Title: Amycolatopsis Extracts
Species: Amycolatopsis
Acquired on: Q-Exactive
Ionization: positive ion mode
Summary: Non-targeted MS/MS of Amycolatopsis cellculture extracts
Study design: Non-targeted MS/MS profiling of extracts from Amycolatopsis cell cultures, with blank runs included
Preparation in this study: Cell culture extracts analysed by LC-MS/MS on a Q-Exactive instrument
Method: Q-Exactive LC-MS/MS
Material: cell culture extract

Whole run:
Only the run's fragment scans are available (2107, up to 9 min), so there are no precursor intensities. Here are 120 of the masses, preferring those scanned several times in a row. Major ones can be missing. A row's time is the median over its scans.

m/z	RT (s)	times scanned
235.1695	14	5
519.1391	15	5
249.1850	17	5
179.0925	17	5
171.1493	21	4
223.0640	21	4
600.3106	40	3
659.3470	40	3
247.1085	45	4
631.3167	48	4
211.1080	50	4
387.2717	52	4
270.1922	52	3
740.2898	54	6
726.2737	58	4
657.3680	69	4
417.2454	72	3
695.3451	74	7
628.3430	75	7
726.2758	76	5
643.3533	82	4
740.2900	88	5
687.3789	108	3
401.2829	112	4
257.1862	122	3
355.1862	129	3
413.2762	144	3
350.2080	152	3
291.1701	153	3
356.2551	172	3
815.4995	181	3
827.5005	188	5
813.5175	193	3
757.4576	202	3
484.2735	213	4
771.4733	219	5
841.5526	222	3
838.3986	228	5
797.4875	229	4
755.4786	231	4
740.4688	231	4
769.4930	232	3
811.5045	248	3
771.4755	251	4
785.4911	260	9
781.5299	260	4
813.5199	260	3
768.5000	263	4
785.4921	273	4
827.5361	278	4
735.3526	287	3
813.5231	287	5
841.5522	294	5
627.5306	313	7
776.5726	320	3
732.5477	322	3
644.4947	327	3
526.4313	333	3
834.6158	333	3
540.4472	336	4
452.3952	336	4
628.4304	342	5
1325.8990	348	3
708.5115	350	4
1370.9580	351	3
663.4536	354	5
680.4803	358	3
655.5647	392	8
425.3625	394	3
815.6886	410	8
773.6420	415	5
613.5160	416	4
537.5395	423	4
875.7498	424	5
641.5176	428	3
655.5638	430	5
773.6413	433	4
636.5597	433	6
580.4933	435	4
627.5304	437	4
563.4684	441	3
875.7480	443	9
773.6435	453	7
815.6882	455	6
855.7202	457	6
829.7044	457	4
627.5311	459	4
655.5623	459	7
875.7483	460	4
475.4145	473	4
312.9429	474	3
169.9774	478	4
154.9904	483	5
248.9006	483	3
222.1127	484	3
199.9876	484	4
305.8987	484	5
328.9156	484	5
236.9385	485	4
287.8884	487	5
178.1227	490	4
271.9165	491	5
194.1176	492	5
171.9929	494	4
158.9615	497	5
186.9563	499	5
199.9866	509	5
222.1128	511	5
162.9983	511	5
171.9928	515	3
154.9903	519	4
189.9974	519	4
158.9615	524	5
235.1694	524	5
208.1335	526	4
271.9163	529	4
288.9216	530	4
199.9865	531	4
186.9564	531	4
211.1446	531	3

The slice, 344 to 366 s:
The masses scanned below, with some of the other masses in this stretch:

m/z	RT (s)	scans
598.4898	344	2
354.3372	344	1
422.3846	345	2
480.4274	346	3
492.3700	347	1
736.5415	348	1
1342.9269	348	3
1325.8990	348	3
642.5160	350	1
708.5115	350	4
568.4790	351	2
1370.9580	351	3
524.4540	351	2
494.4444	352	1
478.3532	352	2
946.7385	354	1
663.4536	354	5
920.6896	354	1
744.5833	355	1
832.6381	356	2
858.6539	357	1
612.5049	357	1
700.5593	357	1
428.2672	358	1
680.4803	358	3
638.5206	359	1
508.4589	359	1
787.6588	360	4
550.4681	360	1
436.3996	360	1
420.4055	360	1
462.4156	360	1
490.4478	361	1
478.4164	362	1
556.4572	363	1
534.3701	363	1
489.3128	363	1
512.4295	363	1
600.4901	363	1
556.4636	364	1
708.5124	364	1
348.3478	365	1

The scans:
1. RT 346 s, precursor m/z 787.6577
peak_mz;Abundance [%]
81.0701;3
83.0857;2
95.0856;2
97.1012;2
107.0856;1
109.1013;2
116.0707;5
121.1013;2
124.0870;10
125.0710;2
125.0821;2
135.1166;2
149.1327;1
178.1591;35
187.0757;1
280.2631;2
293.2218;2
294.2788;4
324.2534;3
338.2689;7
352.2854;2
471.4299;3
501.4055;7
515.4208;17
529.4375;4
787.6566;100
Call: Fragments with one fitting formula: 121.1013 C9H13+, 116.0707 C5H10NO2+, 109.1013 C8H13+, 95.0856 C7H11+, 81.0701 C6H9+. No formula scored well. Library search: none.

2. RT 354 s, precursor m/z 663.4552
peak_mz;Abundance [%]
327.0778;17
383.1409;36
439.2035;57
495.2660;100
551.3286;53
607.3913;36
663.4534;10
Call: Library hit: Tris(2,4-di-tert-butylphenyl)phosphate; C42H63O4P; [M+H]+; CC(C)(C)c1ccc(OP(=O)(Oc2ccc(C(C)(C)C)cc2C(C)(C)C)Oc2ccc(C(C)(C)C)cc2C(C)(C)C)c(C(C)(C)C)c1. (Organic phosphoric acids and derivatives).
Peak assignments:
- 383.1409 C22H24O4P+
- 439.2035 C26H32O4P+
- 495.2660 C30H40O4P+
- 551.3286 C34H48O4P+
- 607.3913 C38H56O4P+ (C4H8 lost)
- 663.4534 C42H64O4P+ (precursor)

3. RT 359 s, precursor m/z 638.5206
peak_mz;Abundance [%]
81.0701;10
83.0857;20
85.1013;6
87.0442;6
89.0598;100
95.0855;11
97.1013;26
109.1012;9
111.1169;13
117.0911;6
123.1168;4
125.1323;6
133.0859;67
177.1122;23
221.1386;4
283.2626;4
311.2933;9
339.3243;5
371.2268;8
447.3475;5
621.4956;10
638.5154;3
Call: Tentatively CCCCCCCCC=CCCCCCCCCOCCOCCOCCOCCOCCOCCOCCOCCO or a related isomer (C34H68O9, [M+NH4]+). Class: Organooxygen compounds.
Peak assignments:
- 81.0701 C6H9+
- 83.0857 C6H11+
- 85.1013 C6H13+
- 87.0442 C4H7O2+
- 95.0855 C7H11+
- 97.1013 C7H13+
- 109.1012 C8H13+
- 111.1169 C8H15+
- 117.0911 C6H13O2+
- 123.1168 C9H15+
- 125.1323 C9H17+
- 311.2933 C20H39O2+
- 339.3243 C22H43O2+
- 371.2268 C16H35O9+
- 621.4956 C34H69O9+ (NH3 lost)
- 638.5154 C34H72NO9+ (precursor)

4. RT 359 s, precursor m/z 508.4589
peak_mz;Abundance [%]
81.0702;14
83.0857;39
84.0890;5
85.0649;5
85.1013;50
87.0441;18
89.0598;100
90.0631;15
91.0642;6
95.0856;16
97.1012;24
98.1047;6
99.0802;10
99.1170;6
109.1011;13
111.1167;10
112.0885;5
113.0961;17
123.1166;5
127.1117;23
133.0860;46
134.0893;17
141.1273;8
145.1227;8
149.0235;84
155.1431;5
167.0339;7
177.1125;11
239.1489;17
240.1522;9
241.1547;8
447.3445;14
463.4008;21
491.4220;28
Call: Best ion formula, uncertain: C28H62NO6+. A better scan would help confirm this.
Peak assignments:
- 81.0702 C6H9+
- 83.0857 C6H11+
- 85.0649 C5H9O+
- 85.1013 C6H13+
- 87.0441 C4H7O2+
- 95.0856 C7H11+
- 97.1012 C7H13+
- 99.0802 C6H11O+
- 99.1170 C7H15+
- 109.1011 C8H13+
- 111.1167 C8H15+
- 113.0961 C7H13O+
- 123.1166 C9H15+
- 127.1117 C8H15O+
- 141.1273 C9H17O+
- 145.1227 C8H17O2+
- 155.1431 C10H19O+
- 239.1489 C10H23O6+
- 463.4008 C26H55O6+ (C2H7N lost)

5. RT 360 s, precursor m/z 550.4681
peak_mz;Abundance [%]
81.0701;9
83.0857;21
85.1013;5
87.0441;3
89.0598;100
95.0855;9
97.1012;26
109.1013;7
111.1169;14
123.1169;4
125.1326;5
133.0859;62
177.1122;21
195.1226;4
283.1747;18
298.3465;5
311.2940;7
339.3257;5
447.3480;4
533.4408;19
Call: Tentatively CCCCCCCCC=CCCCCCCCCOCCOCCOCCOCCOCCOCCO or a related isomer (C30H60O7, [M+NH4]+). Class: Organooxygen compounds.
Peak assignments:
- 81.0701 C6H9+
- 83.0857 C6H11+
- 85.1013 C6H13+
- 95.0855 C7H11+
- 97.1012 C7H13+
- 109.1013 C8H13+
- 111.1169 C8H15+
- 123.1169 C9H15+
- 125.1326 C9H17+
- 283.1747 C12H27O7+
- 298.3465 C20H44N+
- 533.4408 C30H61O7+ (NH3 lost)

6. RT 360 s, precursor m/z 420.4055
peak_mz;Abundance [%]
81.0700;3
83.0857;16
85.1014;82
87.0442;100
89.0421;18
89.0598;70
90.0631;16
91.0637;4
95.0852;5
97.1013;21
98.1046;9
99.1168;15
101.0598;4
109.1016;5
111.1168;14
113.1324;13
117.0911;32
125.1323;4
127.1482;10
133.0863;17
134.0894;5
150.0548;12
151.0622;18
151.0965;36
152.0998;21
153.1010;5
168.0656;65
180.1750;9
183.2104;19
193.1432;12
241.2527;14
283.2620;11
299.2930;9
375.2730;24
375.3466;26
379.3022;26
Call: C24H54NO4+; most likely C24H50O4 as [M+NH4]+. No structure assigned. A better scan would help confirm this.
Chance of each structure for C24H50O4 [M+NH4]+:
- CCCCCCCCCCCCCOCC(C)OCC(C)OCC(C)OCC (in silico) (10%)
- something else (90%)
Peak assignments:
- 83.0857 C6H11+
- 85.1014 C6H13+
- 87.0442 C4H7O2+
- 95.0852 C7H11+
- 97.1013 C7H13+
- 99.1168 C7H15+
- 101.0598 C5H9O2+
- 109.1016 C8H13+
- 111.1168 C8H15+
- 113.1324 C8H17+
- 117.0911 C6H13O2+
- 127.1482 C9H19+
- 151.0965 C6H15O4+
- 180.1750 C12H22N+
- 183.2104 C13H27+
- 193.1432 C9H21O4+
- 375.3466 C22H47O4+ (C2H7N lost)

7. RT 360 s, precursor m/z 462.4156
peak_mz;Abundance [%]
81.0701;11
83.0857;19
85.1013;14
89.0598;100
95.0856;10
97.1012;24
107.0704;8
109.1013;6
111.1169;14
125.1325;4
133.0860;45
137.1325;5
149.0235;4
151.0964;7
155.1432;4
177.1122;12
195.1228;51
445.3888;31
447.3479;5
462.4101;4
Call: Tentatively 2-[2-[2-(2-octadec-9-enoxyethoxy)ethoxy]ethoxy]ethanol, CCCCCCCCC=CCCCCCCCCOCCOCCOCCOCCO or a related isomer (C26H52O5, [M+NH4]+). Class: Organooxygen compounds.
Peak assignments:
- 81.0701 C6H9+
- 83.0857 C6H11+
- 85.1013 C6H13+
- 95.0856 C7H11+
- 97.1012 C7H13+
- 107.0704 C4H11O3+
- 109.1013 C8H13+
- 111.1169 C8H15+
- 137.1325 C10H17+
- 151.0964 C6H15O4+
- 155.1432 C10H19O+
- 195.1228 C8H19O5+
- 445.3888 C26H53O5+ (NH3 lost)

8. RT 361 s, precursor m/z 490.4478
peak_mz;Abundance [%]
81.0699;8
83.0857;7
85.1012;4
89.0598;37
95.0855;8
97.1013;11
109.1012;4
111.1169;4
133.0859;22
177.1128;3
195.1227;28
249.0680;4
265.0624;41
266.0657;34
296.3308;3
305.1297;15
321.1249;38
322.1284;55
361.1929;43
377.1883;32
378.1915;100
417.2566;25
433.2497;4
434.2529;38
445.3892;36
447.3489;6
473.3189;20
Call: C28H60NO5+; most likely C28H56O5 as [M+NH4]+. No structure assigned. Much of the strong signal is not assigned to this ion.

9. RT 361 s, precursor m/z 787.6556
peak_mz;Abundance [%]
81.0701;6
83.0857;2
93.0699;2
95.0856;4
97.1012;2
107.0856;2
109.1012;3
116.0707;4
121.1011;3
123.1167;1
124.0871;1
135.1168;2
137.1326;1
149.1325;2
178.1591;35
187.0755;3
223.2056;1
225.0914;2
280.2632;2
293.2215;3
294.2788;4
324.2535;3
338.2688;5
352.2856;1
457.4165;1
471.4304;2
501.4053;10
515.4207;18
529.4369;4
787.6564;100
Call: Fragments with one fitting formula: 121.1011 C9H13+, 116.0707 C5H10NO2+, 109.1012 C8H13+, 97.1012 C7H13+, 95.0856 C7H11+, 83.0857 C6H11+, 81.0701 C6H9+. No formula scored well. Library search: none.

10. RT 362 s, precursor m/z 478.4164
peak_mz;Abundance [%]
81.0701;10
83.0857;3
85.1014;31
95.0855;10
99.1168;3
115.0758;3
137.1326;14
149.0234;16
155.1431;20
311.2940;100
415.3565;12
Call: Fragments with one fitting formula: 137.1326 C10H17+, 95.0855 C7H11+, 85.1014 C6H13+, 81.0701 C6H9+. No formula scored well. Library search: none.

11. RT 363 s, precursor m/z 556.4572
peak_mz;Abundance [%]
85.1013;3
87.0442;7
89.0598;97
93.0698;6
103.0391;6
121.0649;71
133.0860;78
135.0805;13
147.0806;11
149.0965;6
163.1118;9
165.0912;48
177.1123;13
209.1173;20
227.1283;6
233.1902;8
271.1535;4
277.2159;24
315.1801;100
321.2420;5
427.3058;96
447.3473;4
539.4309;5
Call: C32H62NO6+; most likely C32H58O6 as [M+NH4]+. No structure assigned.
Chance of each structure for C32H58O6 [M+NH4]+:
- CC(C)(C)CC(C)(C)c1ccc(OCCOCCOCCOCCOCCO)c(C(C)(C)CC(C)(C)C)c1 (in silico) (6%)
- CCCCCCCCOCCOCCOCCOCCOCCOc1ccc(C(C)(C)CC(C)(C)C)cc1 (in silico) (5%)
- something else (89%)
Peak assignments:
- 87.0442 C4H7O2+
- 93.0698 C7H9+
- 103.0391 C4H7O3+
- 121.0649 C8H9O+
- 135.0805 C9H11O+
- 147.0806 C10H11O+
- 149.0965 C10H13O+
- 163.1118 C11H15O+
- 165.0912 C10H13O2+
- 209.1173 C12H17O3+
- 227.1283 C12H19O4+
- 233.1902 C16H25O+
- 277.2159 C18H29O2+
- 315.1801 C16H27O6+
- 427.3058 C24H43O6+
- 539.4309 C32H59O6+ (NH3 lost)

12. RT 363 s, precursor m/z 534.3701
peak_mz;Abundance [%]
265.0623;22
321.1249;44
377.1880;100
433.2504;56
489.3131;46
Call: Neutral losses: C2H7N to 489.3131. Ranked ion formulas (unconfirmed): C31H53NO4P+, score 0.31. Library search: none.

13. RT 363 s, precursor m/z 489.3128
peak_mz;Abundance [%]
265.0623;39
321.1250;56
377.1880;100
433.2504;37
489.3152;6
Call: C29H46O4P+; most likely C29H45O4P as [M+H]+. No structure assigned. Class: Organic phosphoric acids and derivatives.
Peak assignments:
- 265.0623 C13H14O4P+
- 321.1250 C17H22O4P+
- 377.1880 C21H30O4P+
- 433.2504 C25H38O4P+ (C4H8 lost)
- 489.3152 C29H46O4P+ (precursor)

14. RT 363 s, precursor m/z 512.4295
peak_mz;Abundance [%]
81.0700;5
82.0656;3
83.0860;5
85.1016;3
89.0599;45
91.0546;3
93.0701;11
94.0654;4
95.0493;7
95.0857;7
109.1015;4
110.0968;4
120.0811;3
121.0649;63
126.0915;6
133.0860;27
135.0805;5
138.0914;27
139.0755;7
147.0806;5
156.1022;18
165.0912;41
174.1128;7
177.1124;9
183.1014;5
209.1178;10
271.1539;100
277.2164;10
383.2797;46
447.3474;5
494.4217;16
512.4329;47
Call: Composition C30H58NO5+; not identified further.
Peak assignments:
- 81.0700 C6H9+
- 83.0860 C6H11+
- 93.0701 C7H9+
- 95.0493 C6H7O+
- 95.0857 C7H11+
- 121.0649 C8H9O+
- 135.0805 C9H11O+
- 139.0755 C8H11O2+
- 147.0806 C10H11O+
- 156.1022 C8H14NO2+
- 165.0912 C10H13O2+
- 174.1128 C8H16NO3+
- 183.1014 C10H15O3+
- 209.1178 C12H17O3+
- 271.1539 C14H23O5+
- 277.2164 C18H29O2+
- 383.2797 C22H39O5+
- 494.4217 C30H56NO4+ (H2O lost)
- 512.4329 C30H58NO5+ (precursor)

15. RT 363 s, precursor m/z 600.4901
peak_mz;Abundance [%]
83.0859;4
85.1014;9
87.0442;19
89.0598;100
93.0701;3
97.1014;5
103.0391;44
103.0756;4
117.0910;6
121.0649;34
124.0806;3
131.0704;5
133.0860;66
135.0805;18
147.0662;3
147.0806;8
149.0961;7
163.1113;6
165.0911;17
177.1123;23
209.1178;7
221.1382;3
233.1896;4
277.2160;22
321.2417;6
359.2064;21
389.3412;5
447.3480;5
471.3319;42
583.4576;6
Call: Fragments with one fitting formula: 103.0391 C4H7O3+, 89.0598 C4H9O2+, 87.0442 C4H7O2+, 85.1014 C6H13+. Commonly read as 89.0598 (polyethylene glycol unit), though other structures fit. No formula scored well. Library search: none.

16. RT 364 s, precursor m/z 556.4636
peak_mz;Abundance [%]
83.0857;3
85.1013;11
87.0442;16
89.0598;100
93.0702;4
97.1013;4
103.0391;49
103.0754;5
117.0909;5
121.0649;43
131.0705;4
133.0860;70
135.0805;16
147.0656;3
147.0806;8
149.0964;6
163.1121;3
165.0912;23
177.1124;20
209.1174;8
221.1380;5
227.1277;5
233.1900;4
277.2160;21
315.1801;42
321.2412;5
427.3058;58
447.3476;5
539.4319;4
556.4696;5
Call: Fragments with one fitting formula: 149.0964 C10H13O+, 103.0391 C4H7O3+, 89.0598 C4H9O2+, 87.0442 C4H7O2+, 85.1013 C6H13+. Commonly read as 89.0598 (polyethylene glycol unit), though other structures fit. No formula scored well. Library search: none.

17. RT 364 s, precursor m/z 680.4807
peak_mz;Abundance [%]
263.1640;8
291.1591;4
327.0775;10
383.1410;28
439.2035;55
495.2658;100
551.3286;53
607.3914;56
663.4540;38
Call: Appears at about the same time as scan 2, and the two masses fit one molecule, C42H63O4P, as [M+H]+ there and [M+NH4]+ here. Likely Tris(2,4-di-tert-butylphenyl)phosphate, CC(C)(C)c1ccc(OP(=O)(Oc2ccc(C(C)(C)C)cc2C(C)(C)C)Oc2ccc(C(C)(C)C)cc2C(C)(C)C)c(C(C)(C)C)c1 (C42H63O4P, [M+NH4]+). Class: Organic phosphoric acids and derivatives.
Chance of each structure for C42H63O4P [M+NH4]+:
- Tris(2,4-di-tert-butylphenyl)phosphate, CC(C)(C)c1ccc(OP(=O)(Oc2ccc(C(C)(C)C)cc2C(C)(C)C)Oc2ccc(C(C)(C)C)cc2C(C)(C)C)c(C(C)(C)C)c1 (84%)
- something else (16%)
Peak assignments:
- 327.0775 C18H16O4P+
- 383.1410 C22H24O4P+
- 439.2035 C26H32O4P+
- 495.2658 C30H40O4P+
- 551.3286 C34H48O4P+
- 607.3914 C38H56O4P+ (C4H11N lost)
- 663.4540 C42H64O4P+ (NH3 lost)

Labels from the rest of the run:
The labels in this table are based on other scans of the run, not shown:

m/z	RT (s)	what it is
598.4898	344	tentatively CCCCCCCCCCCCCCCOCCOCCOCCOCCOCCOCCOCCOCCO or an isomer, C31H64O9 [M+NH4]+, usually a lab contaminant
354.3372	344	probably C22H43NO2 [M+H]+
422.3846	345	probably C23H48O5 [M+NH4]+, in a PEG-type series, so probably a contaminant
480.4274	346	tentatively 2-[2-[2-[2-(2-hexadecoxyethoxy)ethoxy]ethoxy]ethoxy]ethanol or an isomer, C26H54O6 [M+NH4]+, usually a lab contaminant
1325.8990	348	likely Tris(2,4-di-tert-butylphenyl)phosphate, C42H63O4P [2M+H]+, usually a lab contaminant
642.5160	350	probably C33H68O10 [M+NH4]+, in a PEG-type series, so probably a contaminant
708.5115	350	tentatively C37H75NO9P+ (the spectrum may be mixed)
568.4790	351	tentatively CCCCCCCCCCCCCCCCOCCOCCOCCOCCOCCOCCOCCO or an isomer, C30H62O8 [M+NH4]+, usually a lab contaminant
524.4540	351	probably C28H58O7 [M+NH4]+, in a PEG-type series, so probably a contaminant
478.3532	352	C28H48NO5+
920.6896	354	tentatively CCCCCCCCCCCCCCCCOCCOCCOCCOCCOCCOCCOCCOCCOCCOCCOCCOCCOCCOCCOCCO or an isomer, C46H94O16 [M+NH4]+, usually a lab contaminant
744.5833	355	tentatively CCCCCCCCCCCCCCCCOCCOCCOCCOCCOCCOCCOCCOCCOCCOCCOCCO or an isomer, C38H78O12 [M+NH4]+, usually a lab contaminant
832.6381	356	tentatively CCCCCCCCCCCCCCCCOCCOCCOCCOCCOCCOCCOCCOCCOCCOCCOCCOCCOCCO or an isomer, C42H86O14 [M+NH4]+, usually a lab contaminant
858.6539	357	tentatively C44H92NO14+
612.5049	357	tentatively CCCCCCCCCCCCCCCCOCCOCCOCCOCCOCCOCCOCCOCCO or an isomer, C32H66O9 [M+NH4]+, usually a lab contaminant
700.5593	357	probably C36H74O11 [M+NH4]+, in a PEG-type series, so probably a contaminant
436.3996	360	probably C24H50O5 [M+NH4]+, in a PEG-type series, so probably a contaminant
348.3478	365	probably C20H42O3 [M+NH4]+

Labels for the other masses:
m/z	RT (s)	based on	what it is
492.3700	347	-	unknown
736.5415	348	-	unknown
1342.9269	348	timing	probably [2M+NH4]+ of the molecule that gives 1325.8990 (likely Tris(2,4-di-tert-butylphenyl)phosphate), usually a lab contaminant
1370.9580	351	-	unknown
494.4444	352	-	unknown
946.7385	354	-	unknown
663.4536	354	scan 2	putatively Tris(2,4-di-tert-butylphenyl)phosphate, C42H63O4P [M+H]+, usually a lab contaminant
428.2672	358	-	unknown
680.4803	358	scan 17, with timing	probably [M+NH4]+ of the molecule that gives 663.4536 (putatively Tris(2,4-di-tert-butylphenyl)phosphate), usually a lab contaminant
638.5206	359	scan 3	tentatively CCCCCCCCC=CCCCCCCCCOCCOCCOCCOCCOCCOCCOCCOCCO or an isomer, C34H68O9 [M+NH4]+, usually a lab contaminant
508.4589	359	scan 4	tentatively C28H62NO6+, in a PEG-type series, so probably a contaminant
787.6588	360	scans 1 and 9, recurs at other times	unknown (perhaps background, or a peak's tail)
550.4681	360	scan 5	tentatively CCCCCCCCC=CCCCCCCCCOCCOCCOCCOCCOCCOCCO or an isomer, C30H60O7 [M+NH4]+, usually a lab contaminant
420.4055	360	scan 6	probably C24H50O4 [M+NH4]+, in a PEG-type series, so probably a contaminant
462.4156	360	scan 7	tentatively 2-[2-[2-(2-octadec-9-enoxyethoxy)ethoxy]ethoxy]ethanol or an isomer, C26H52O5 [M+NH4]+, usually a lab contaminant
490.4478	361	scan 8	probably C28H56O5 [M+NH4]+ (the spectrum may be mixed)
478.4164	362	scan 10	unknown
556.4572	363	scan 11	probably C32H58O6 [M+NH4]+
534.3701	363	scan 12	unknown
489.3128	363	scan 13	probably C29H45O4P [M+H]+
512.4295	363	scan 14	C30H58NO5+
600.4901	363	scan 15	unknown
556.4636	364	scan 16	unknown
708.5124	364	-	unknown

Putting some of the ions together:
- At 348 s, 2 masses probably come from one molecule, likely Tris(2,4-di-tert-butylphenyl)phosphate (C42H63O4P), usually a lab contaminant: 1325.8990 [2M+H]+ and 1342.9269 [2M+NH4]+.
- At 354 s, 2 masses probably come from one molecule, putatively Tris(2,4-di-tert-butylphenyl)phosphate (C42H63O4P), usually a lab contaminant: 663.4536 [M+H]+ and 680.4803 [M+NH4]+.